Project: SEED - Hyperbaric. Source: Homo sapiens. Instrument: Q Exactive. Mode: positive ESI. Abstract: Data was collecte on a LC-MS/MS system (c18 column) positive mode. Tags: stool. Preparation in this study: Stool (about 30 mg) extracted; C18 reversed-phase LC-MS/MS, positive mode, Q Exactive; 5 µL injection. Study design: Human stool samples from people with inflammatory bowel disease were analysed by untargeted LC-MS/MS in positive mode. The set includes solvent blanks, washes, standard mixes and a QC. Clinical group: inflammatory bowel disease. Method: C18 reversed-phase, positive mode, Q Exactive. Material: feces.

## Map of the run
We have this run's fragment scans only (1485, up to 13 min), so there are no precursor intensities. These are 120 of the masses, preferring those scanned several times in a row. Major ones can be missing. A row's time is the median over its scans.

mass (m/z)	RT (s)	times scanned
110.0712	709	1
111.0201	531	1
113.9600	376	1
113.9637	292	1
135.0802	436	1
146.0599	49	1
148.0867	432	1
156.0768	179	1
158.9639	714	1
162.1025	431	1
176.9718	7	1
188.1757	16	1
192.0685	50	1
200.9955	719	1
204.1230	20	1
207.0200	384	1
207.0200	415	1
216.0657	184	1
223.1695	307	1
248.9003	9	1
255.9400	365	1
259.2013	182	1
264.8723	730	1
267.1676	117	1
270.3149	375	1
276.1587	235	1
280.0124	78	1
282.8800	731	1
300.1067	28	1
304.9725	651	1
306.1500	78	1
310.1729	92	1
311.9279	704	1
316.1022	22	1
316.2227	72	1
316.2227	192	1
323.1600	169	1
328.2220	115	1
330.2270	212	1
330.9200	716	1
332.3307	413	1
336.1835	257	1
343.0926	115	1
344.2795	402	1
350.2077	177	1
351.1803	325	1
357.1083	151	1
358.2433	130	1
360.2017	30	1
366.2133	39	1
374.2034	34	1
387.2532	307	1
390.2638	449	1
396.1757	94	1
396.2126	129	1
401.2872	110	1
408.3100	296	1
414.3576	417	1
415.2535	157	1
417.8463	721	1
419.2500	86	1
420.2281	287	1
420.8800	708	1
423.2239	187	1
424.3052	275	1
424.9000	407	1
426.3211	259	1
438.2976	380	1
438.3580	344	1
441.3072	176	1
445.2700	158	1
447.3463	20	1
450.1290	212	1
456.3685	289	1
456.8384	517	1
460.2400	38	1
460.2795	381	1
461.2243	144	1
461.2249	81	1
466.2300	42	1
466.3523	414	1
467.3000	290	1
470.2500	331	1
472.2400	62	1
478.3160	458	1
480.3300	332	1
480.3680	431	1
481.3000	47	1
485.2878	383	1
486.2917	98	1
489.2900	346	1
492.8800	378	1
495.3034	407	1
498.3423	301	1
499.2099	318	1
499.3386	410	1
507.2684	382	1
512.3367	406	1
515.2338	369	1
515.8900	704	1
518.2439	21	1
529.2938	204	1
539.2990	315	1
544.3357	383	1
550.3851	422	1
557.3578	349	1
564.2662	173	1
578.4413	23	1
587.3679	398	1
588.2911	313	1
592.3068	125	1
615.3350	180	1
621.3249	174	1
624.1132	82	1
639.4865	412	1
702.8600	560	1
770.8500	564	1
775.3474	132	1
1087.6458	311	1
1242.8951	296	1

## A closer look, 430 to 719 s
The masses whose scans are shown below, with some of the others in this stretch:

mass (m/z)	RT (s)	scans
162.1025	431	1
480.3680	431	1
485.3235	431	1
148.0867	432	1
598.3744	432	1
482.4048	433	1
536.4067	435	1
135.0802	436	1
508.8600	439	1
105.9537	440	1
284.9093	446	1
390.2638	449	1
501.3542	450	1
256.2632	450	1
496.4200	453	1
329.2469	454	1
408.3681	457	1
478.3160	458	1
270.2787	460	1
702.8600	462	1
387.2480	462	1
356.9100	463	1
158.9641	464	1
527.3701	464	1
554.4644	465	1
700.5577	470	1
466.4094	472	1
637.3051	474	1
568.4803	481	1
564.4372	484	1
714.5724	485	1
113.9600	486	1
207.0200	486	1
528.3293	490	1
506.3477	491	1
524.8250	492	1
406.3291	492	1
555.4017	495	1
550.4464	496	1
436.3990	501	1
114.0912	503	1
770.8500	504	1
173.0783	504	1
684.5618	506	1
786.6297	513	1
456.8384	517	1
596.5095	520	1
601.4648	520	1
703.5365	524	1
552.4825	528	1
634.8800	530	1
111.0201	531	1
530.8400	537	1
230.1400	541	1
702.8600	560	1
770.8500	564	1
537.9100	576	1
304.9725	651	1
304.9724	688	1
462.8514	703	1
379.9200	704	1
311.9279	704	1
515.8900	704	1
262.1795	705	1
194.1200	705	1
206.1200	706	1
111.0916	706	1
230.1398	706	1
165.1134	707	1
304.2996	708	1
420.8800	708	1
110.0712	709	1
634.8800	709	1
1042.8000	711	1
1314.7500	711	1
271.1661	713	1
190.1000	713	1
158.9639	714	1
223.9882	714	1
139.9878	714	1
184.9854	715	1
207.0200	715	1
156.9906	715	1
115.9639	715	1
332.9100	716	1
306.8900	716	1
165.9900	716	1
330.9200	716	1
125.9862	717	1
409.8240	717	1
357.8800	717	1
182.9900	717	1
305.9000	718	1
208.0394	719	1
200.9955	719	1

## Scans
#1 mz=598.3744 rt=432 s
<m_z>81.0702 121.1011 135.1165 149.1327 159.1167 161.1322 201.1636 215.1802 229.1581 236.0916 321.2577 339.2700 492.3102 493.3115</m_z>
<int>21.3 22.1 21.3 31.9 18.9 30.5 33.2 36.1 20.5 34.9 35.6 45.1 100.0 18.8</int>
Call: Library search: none. No formula scored well. Low-mass fragments fit 161.1322 C12H17+, 159.1167 C12H15+, 149.1327 C11H17+, 135.1165 C10H15+, 121.1011 C9H13+, 81.0702 C6H9+.

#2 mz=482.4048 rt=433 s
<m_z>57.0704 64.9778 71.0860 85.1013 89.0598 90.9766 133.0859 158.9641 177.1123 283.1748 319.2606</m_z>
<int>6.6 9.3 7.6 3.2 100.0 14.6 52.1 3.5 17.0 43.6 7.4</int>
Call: Likely formula C25H52O7 ([M+NH4]+, ion C25H56NO7+). Class: Organooxygen compounds.
Chance of each structure for C25H52O7 [M+NH4]+: 28% CCCCCCCCCCCCCOCCOCCOCCOCCOCCOCCO | 6% CCCCCCCCCCCC(C)OCCOCCOCCOCCOCCOCCO (in silico) | 66% not listed
Fragment ions: 283.1748: C12H27O7+ | 71.0860: C5H11+ | 57.0704: C4H9+

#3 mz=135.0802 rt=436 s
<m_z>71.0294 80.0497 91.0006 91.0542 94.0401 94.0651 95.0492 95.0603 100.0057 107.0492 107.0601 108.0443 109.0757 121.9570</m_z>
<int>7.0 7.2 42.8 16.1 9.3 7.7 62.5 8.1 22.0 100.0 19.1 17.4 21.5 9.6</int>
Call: Ion formula C9H11O+; adduct and structure open.
Fragment ions: 107.0492: C7H7O+ loss of C2H4 | 95.0492: C6H7O+ loss of C3H4 | 91.0542: C7H7+ loss of C2H4O

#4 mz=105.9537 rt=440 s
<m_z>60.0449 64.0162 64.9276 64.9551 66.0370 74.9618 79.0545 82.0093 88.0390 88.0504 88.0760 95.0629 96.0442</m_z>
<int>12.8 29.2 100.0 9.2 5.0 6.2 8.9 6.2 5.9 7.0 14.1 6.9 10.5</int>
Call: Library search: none. No formula scored well.

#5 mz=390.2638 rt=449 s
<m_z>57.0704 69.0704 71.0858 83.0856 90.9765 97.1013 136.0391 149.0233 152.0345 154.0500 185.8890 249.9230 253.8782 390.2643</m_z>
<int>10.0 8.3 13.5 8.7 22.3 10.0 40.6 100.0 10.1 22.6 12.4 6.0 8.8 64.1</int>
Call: Ion formula C23H36NO4+; adduct and structure open.
Fragment ions: 390.2643: C23H36NO4+ (precursor) | 154.0500: C7H8NO3+ | 152.0345: C7H6NO3+ | 149.0233: C8H5O3+ | 136.0391: C7H6NO2+ | 97.1013: C7H13+ | 83.0856: C6H11+ | 71.0858: C5H11+ | 69.0704: C5H9+ | 57.0704: C4H9+

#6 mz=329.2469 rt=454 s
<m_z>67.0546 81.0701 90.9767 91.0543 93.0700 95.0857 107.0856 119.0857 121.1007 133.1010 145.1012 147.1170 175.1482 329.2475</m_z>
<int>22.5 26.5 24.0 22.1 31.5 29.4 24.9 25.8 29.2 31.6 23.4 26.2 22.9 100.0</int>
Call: Ion formula C22H33O2+; adduct and structure open.
Fragment ions: 329.2475: C22H33O2+ (precursor) | 175.1482: C13H19+ | 147.1170: C11H15+ | 145.1012: C11H13+ | 133.1010: C10H13+ | 121.1007: C9H13+ | 119.0857: C9H11+ | 107.0856: C8H11+ | 95.0857: C7H11+ | 93.0700: C7H9+ | 91.0543: C7H7+ | 81.0701: C6H9+ | 67.0546: C5H7+

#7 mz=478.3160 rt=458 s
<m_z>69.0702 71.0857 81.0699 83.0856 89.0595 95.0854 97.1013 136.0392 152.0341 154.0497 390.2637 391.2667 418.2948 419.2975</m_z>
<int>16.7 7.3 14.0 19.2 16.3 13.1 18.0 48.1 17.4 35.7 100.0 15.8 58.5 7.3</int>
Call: Likely formula C27H43NO6 ([M+H]+, ion C27H44NO6+).
Fragment ions: 418.2948: C25H40NO4+ loss of C2H4O2 | 390.2637: C23H36NO4+ loss of C4H8O2 | 154.0497: C7H8NO3+ | 152.0341: C7H6NO3+ | 136.0392: C7H6NO2+ | 97.1013: C7H13+ | 95.0854: C7H11+ | 83.0856: C6H11+ | 81.0699: C6H9+ | 71.0857: C5H11+ | 69.0702: C5H9+

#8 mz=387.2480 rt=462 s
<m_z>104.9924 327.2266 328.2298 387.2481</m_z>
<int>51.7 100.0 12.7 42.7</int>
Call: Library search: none. Formula candidates: C19H35N2O6+, score 0.38. Losses from the precursor: C2H4O2 to 327.2266.

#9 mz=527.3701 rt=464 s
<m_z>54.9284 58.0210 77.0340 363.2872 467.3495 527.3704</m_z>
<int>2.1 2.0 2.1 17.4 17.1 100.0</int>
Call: Tentative composition C31H52NaO5+.
Fragment ions: 527.3704: C31H52NaO5+ (precursor) | 467.3495: C29H48NaO3+ loss of C2H4O2 | 363.2872: C21H40NaO3+

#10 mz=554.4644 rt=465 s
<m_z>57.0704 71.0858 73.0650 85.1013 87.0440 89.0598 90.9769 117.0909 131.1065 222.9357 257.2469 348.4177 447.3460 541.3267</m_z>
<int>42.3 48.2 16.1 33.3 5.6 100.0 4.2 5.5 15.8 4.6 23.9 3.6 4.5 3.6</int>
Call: Likely formula C29H60O8 ([M+NH4]+, ion C29H64NO8+).
Chance of each structure for C29H60O8 [M+NH4]+: 24% CCCCCCCCCCCCOCC(C)OCC(C)OCC(C)OCCOCCOCCOCCO | 8% CCCCCCCCCCCCCOCC(C)OCC(C)OCCOCCOCCOCCOCCO | 6% CCCCCCCCCCCCCCOCC(C)OCCOCCOCCOCCOCCOCCO | 6% CCCCCCCCCCCCCCCOCCOCCOCCOCCOCCOCCOCCO | 4% CCCCCCCCCCCOCC(C)OCC(C)OCC(C)OCC(C)OCCOCCOCCO (in silico) | 52% not listed
Fragment ions: 257.2469: C16H33O2+ | 131.1065: C7H15O2+ | 117.0909: C6H13O2+ | 87.0440: C4H7O2+ | 85.1013: C6H13+ | 73.0650: C4H9O+ | 71.0858: C5H11+ | 57.0704: C4H9+

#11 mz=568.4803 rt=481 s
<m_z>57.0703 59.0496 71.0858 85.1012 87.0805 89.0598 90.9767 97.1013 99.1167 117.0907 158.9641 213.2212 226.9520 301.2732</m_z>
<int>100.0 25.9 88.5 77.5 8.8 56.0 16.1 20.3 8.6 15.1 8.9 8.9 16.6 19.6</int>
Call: Likely formula C30H62O8 ([M+NH4]+, ion C30H66NO8+).
Fragment ions: 301.2732: C18H37O3+ | 213.2212: C14H29O+ | 117.0907: C6H13O2+ | 99.1167: C7H15+ | 97.1013: C7H13+ | 87.0805: C5H11O+ | 85.1012: C6H13+ | 71.0858: C5H11+ | 59.0496: C3H7O+ | 57.0703: C4H9+

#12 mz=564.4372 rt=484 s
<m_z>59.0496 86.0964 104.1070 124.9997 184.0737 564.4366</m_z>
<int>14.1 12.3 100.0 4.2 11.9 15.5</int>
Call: Likely formula C30H62NO6P ([M+H]+, ion C30H63NO6P+).
Fragment ions: 564.4366: C30H63NO6P+ (precursor) | 184.0737: C5H15NO4P+ | 124.9997: C2H6O4P+ | 104.1070: C5H14NO+ | 86.0964: C5H12N+ | 59.0496: C3H7O+

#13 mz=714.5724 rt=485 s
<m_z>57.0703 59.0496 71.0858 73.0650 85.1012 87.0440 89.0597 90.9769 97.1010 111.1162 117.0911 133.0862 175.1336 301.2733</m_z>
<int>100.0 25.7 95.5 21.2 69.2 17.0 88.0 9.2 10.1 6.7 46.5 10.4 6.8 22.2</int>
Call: Likely formula C37H76O11 ([M+NH4]+, ion C37H80NO11+). Class: Organooxygen compounds.
Fragment ions: 301.2733: C18H37O3+ | 175.1336: C9H19O3+ | 117.0911: C6H13O2+ | 111.1162: C8H15+ | 97.1010: C7H13+ | 87.0440: C4H7O2+ | 85.1012: C6H13+ | 73.0650: C4H9O+ | 71.0858: C5H11+ | 59.0496: C3H7O+ | 57.0703: C4H9+

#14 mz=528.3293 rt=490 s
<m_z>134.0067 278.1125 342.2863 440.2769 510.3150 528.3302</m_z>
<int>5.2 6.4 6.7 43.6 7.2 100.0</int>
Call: Tentative composition C29H47NNaO6+.
Fragment ions: 528.3302: C29H47NNaO6+ (precursor) | 440.2769: C25H39NNaO4+ loss of C4H8O2 | 278.1125: C13H19NaO5+• | 134.0067: CH5NNaO5+

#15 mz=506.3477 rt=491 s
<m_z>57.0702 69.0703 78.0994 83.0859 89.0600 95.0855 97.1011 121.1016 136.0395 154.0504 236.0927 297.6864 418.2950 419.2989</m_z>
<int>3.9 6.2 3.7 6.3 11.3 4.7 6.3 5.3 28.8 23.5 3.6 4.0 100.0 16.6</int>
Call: Tentative composition C29H48NO6+.
Fragment ions: 418.2950: C25H40NO4+ loss of C4H8O2 | 154.0504: C7H8NO3+ | 136.0395: C7H6NO2+ | 121.1016: C9H13+ | 97.1011: C7H13+ | 95.0855: C7H11+ | 83.0859: C6H11+ | 69.0703: C5H9+

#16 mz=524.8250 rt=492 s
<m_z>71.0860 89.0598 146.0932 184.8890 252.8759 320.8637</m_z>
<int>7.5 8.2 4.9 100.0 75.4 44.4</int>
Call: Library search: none. No formula scored well. Low-mass fragments fit 89.0598 C4H9O2+, 71.0860 C5H11+.

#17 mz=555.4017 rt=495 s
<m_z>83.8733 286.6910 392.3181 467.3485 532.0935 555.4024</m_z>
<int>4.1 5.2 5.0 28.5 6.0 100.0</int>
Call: Tentative composition C33H56NaO5+. Another ion of the same compound would help confirm this.
Fragment ions: 555.4024: C33H56NaO5+ (precursor) | 467.3485: C29H48NaO3+ loss of C4H8O2

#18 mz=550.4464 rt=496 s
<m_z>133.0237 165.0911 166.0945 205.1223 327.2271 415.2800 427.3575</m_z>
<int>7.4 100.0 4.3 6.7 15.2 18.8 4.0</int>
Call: Tentative composition C33H60NO5+.
Chance of each structure for C33H56O5 [M+NH4]+: 13% Cc1c(C)c2c(c(C)c1OCC(=O)OCCO)CCC(C)(CCCC(C)CCCC(C)CCCC(C)C)O2 | 5% CCC(OC1Cc2c(C)c(O)c(C)c(C)c2OC1(C)CCCC(C)CCCC(C)CCCC(C)C)C(=O)O | 82% not listed
Fragment ions: 205.1223: C13H17O2+ | 165.0911: C10H13O2+

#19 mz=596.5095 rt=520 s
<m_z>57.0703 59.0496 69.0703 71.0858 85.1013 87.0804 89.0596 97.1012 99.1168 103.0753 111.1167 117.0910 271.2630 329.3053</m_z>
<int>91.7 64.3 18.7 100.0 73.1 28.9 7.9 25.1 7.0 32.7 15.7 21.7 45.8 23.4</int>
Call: [M+NH4]+ of C32H66O8; a weak lead is CCCCCCCCCCCCCOCC(C)OCC(C)OCC(C)OCC(C)OCC(C)OCCOCCO or something close to it.
Chance of each structure for C32H66O8 [M+NH4]+: 25% CCCCCCCCCCCCCOCC(C)OCC(C)OCC(C)OCC(C)OCC(C)OCCOCCO | 3% CCCCCCCCCCCCCCOCC(C)OCC(C)OCC(C)OCC(C)OCCOCCOCCO | 72% not listed
Fragment ions: 271.2630: C17H35O2+ | 117.0910: C6H13O2+ | 111.1167: C8H15+ | 103.0753: C5H11O2+ | 99.1168: C7H15+ | 97.1012: C7H13+ | 87.0804: C5H11O+ | 85.1013: C6H13+ | 71.0858: C5H11+ | 69.0703: C5H9+ | 59.0496: C3H7O+ | 57.0703: C4H9+

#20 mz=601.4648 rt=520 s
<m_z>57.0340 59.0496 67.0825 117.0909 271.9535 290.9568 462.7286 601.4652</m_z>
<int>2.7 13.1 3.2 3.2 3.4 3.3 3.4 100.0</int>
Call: Appears at about the same time as scan 19, and the two masses fit one molecule, C32H66O8, as [M+NH4]+ there and [M+Na]+ here. [M+Na]+ of C32H66O8; a weak lead is CCCCCCCCCCCCCOCC(C)OCC(C)OCC(C)OCC(C)OCC(C)OCCOCCO or something close to it. Class: Organooxygen compounds. Another ion of the same compound would help confirm this.
Fragment ions: 601.4652: C32H66NaO8+ (precursor) | 117.0909: C6H13O2+ | 59.0496: C3H7O+ | 57.0340: C3H5O+

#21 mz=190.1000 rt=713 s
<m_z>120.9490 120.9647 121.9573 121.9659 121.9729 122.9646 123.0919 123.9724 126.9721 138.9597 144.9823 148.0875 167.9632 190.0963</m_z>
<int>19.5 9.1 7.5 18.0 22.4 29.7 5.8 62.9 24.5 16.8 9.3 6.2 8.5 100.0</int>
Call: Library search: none. No formula scored well.

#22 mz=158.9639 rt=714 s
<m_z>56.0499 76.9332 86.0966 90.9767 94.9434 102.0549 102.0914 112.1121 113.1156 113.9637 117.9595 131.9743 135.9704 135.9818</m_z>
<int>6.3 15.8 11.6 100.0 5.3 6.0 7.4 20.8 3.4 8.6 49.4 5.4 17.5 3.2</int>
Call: Likely salt cluster ion.

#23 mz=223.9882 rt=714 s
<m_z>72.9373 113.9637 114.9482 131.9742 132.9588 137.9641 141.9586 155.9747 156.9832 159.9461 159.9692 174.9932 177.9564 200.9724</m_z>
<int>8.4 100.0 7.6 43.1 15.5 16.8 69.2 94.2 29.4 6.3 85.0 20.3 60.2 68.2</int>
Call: Likely inorganic or metal-containing ion.

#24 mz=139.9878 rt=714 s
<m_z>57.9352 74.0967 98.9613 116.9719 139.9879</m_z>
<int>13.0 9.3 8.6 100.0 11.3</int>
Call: Likely nickel adduct ion: NiC4H6N2+.

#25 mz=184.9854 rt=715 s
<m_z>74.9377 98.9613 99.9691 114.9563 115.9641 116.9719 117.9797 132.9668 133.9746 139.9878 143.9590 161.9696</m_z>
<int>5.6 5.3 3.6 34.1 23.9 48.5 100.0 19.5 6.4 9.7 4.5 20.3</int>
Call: Likely inorganic or metal-containing ion.

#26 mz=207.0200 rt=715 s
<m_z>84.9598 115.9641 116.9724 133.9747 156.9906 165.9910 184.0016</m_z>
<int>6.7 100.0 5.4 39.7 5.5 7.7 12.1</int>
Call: Likely inorganic or metal-containing ion. A better scan would help confirm this.

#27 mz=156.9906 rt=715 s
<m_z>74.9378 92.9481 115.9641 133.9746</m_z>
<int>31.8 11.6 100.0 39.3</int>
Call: Likely inorganic or metal-containing ion.

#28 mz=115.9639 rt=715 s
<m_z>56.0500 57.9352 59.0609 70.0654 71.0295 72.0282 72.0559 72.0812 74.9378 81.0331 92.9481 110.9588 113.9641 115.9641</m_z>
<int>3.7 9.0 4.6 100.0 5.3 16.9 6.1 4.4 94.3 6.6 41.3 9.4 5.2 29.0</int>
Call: Likely nickel adduct ion: NiC2H4NO+.

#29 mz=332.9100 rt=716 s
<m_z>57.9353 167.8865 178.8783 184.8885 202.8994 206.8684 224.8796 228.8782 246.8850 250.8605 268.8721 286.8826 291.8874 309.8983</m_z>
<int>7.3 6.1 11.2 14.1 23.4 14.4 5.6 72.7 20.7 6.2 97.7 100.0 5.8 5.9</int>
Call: Likely inorganic or metal-containing ion.

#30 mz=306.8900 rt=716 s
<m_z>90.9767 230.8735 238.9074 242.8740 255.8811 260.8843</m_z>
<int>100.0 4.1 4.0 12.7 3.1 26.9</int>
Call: Likely inorganic or metal-containing ion.

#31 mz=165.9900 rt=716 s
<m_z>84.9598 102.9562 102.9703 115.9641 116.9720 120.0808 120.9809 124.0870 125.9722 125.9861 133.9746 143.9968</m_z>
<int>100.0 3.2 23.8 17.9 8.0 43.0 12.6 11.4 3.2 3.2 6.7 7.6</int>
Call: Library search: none. No formula scored well.

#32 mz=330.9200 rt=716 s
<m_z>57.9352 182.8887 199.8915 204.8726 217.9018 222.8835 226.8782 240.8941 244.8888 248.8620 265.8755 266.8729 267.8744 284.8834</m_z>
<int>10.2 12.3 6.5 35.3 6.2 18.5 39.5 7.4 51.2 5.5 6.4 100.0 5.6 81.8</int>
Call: Likely inorganic or metal-containing ion.

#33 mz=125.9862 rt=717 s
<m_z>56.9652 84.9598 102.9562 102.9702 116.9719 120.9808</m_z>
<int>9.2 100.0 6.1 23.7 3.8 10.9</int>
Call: Likely calcium adduct ion: CaC3H4NO2+.

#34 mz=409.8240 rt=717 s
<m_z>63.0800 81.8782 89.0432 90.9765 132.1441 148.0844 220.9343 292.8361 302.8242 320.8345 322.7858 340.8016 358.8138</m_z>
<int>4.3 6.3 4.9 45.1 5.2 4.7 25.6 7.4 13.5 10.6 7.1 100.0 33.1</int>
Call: Likely inorganic or metal-containing ion.

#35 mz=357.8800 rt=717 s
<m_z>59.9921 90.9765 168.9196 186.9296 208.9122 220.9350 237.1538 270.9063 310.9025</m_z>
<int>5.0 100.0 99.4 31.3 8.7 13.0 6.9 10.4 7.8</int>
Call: Likely inorganic or metal-containing ion.

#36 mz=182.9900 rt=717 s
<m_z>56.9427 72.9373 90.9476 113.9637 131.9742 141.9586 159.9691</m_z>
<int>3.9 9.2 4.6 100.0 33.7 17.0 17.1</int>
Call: Likely inorganic or metal-containing ion.

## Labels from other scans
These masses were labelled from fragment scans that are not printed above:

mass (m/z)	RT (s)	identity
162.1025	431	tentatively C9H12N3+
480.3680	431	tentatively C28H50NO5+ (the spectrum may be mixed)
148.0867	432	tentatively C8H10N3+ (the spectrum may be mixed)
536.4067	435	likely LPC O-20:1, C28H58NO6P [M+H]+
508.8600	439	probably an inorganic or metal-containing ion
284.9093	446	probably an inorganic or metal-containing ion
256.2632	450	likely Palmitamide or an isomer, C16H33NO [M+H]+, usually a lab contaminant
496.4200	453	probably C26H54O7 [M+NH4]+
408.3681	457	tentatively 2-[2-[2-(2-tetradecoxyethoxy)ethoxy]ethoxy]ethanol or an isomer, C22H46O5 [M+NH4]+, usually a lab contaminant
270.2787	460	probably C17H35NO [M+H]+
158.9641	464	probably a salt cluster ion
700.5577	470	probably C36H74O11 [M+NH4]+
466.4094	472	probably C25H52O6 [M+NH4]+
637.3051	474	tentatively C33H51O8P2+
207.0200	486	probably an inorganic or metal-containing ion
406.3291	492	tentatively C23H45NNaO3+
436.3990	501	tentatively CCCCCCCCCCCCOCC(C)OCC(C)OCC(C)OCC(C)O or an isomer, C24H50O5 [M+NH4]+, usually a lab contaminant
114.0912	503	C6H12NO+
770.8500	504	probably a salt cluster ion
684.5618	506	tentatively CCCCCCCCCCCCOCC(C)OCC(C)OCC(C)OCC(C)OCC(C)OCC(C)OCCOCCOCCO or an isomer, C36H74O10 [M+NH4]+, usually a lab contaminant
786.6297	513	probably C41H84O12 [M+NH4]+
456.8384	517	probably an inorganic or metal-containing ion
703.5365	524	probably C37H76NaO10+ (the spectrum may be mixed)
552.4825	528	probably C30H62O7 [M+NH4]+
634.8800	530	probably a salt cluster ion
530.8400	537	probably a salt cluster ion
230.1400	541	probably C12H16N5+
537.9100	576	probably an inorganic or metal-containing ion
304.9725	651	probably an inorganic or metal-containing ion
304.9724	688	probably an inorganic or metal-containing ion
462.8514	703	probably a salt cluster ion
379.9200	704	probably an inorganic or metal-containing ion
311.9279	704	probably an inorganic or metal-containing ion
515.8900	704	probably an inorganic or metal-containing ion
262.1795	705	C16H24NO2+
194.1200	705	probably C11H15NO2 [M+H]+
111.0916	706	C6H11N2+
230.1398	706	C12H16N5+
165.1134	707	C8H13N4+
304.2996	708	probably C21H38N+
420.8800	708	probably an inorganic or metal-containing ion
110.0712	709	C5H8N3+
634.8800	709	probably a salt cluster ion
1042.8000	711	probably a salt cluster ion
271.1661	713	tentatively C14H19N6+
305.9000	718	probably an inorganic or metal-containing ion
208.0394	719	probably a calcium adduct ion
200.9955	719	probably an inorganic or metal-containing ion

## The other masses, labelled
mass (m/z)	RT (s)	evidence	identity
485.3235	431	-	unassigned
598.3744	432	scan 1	unassigned
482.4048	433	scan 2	probably C25H52O7 [M+NH4]+
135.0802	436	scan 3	C9H11O+
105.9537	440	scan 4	unassigned
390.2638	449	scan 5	C23H36NO4+
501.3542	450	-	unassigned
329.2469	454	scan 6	C22H33O2+
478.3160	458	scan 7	probably C27H43NO6 [M+H]+
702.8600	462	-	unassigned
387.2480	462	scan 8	unassigned
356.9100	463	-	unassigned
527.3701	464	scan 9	tentatively C31H52NaO5+
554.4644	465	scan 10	probably C29H60O8 [M+NH4]+
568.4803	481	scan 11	probably C30H62O8 [M+NH4]+
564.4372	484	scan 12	probably C30H62NO6P [M+H]+
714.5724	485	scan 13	probably C37H76O11 [M+NH4]+, in a PEG-type series, so probably a contaminant
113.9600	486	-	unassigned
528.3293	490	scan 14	tentatively C29H47NNaO6+
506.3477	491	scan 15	tentatively C29H48NO6+
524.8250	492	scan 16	unassigned
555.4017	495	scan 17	tentatively C33H56NaO5+
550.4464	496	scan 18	tentatively C33H60NO5+
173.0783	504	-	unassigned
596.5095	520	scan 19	tentatively CCCCCCCCCCCCCOCC(C)OCC(C)OCC(C)OCC(C)OCC(C)OCCOCCO or an isomer, C32H66O8 [M+NH4]+, usually a lab contaminant
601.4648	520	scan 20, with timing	probably [M+Na]+ of the molecule that gives 596.5095 (C32H66O8), usually a lab contaminant
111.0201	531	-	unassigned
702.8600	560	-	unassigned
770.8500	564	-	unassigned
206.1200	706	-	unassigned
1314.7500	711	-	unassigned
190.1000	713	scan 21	unassigned
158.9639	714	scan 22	probably a salt cluster ion
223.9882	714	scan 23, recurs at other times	probably an inorganic or metal-containing ion (perhaps background, or a peak's tail)
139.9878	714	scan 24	probably a nickel adduct ion
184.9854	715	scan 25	probably an inorganic or metal-containing ion
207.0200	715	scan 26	probably an inorganic or metal-containing ion
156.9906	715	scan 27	probably an inorganic or metal-containing ion
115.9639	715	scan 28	probably a nickel adduct ion
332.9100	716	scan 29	probably an inorganic or metal-containing ion
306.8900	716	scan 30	probably an inorganic or metal-containing ion
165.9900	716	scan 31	unassigned
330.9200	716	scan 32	probably an inorganic or metal-containing ion
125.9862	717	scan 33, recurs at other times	probably a calcium adduct ion (perhaps background, or a peak's tail)
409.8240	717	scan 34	probably an inorganic or metal-containing ion
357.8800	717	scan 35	probably an inorganic or metal-containing ion
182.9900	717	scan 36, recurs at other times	probably an inorganic or metal-containing ion (perhaps background, or a peak's tail)

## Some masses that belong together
- At 520 s, 2 masses probably come from one molecule, tentatively CCCCCCCCCCCCCOCC(C)OCC(C)OCC(C)OCC(C)OCC(C)OCCOCCO or an isomer (C32H66O8), usually a lab contaminant: 596.5095 [M+NH4]+ and 601.4648 [M+Na]+.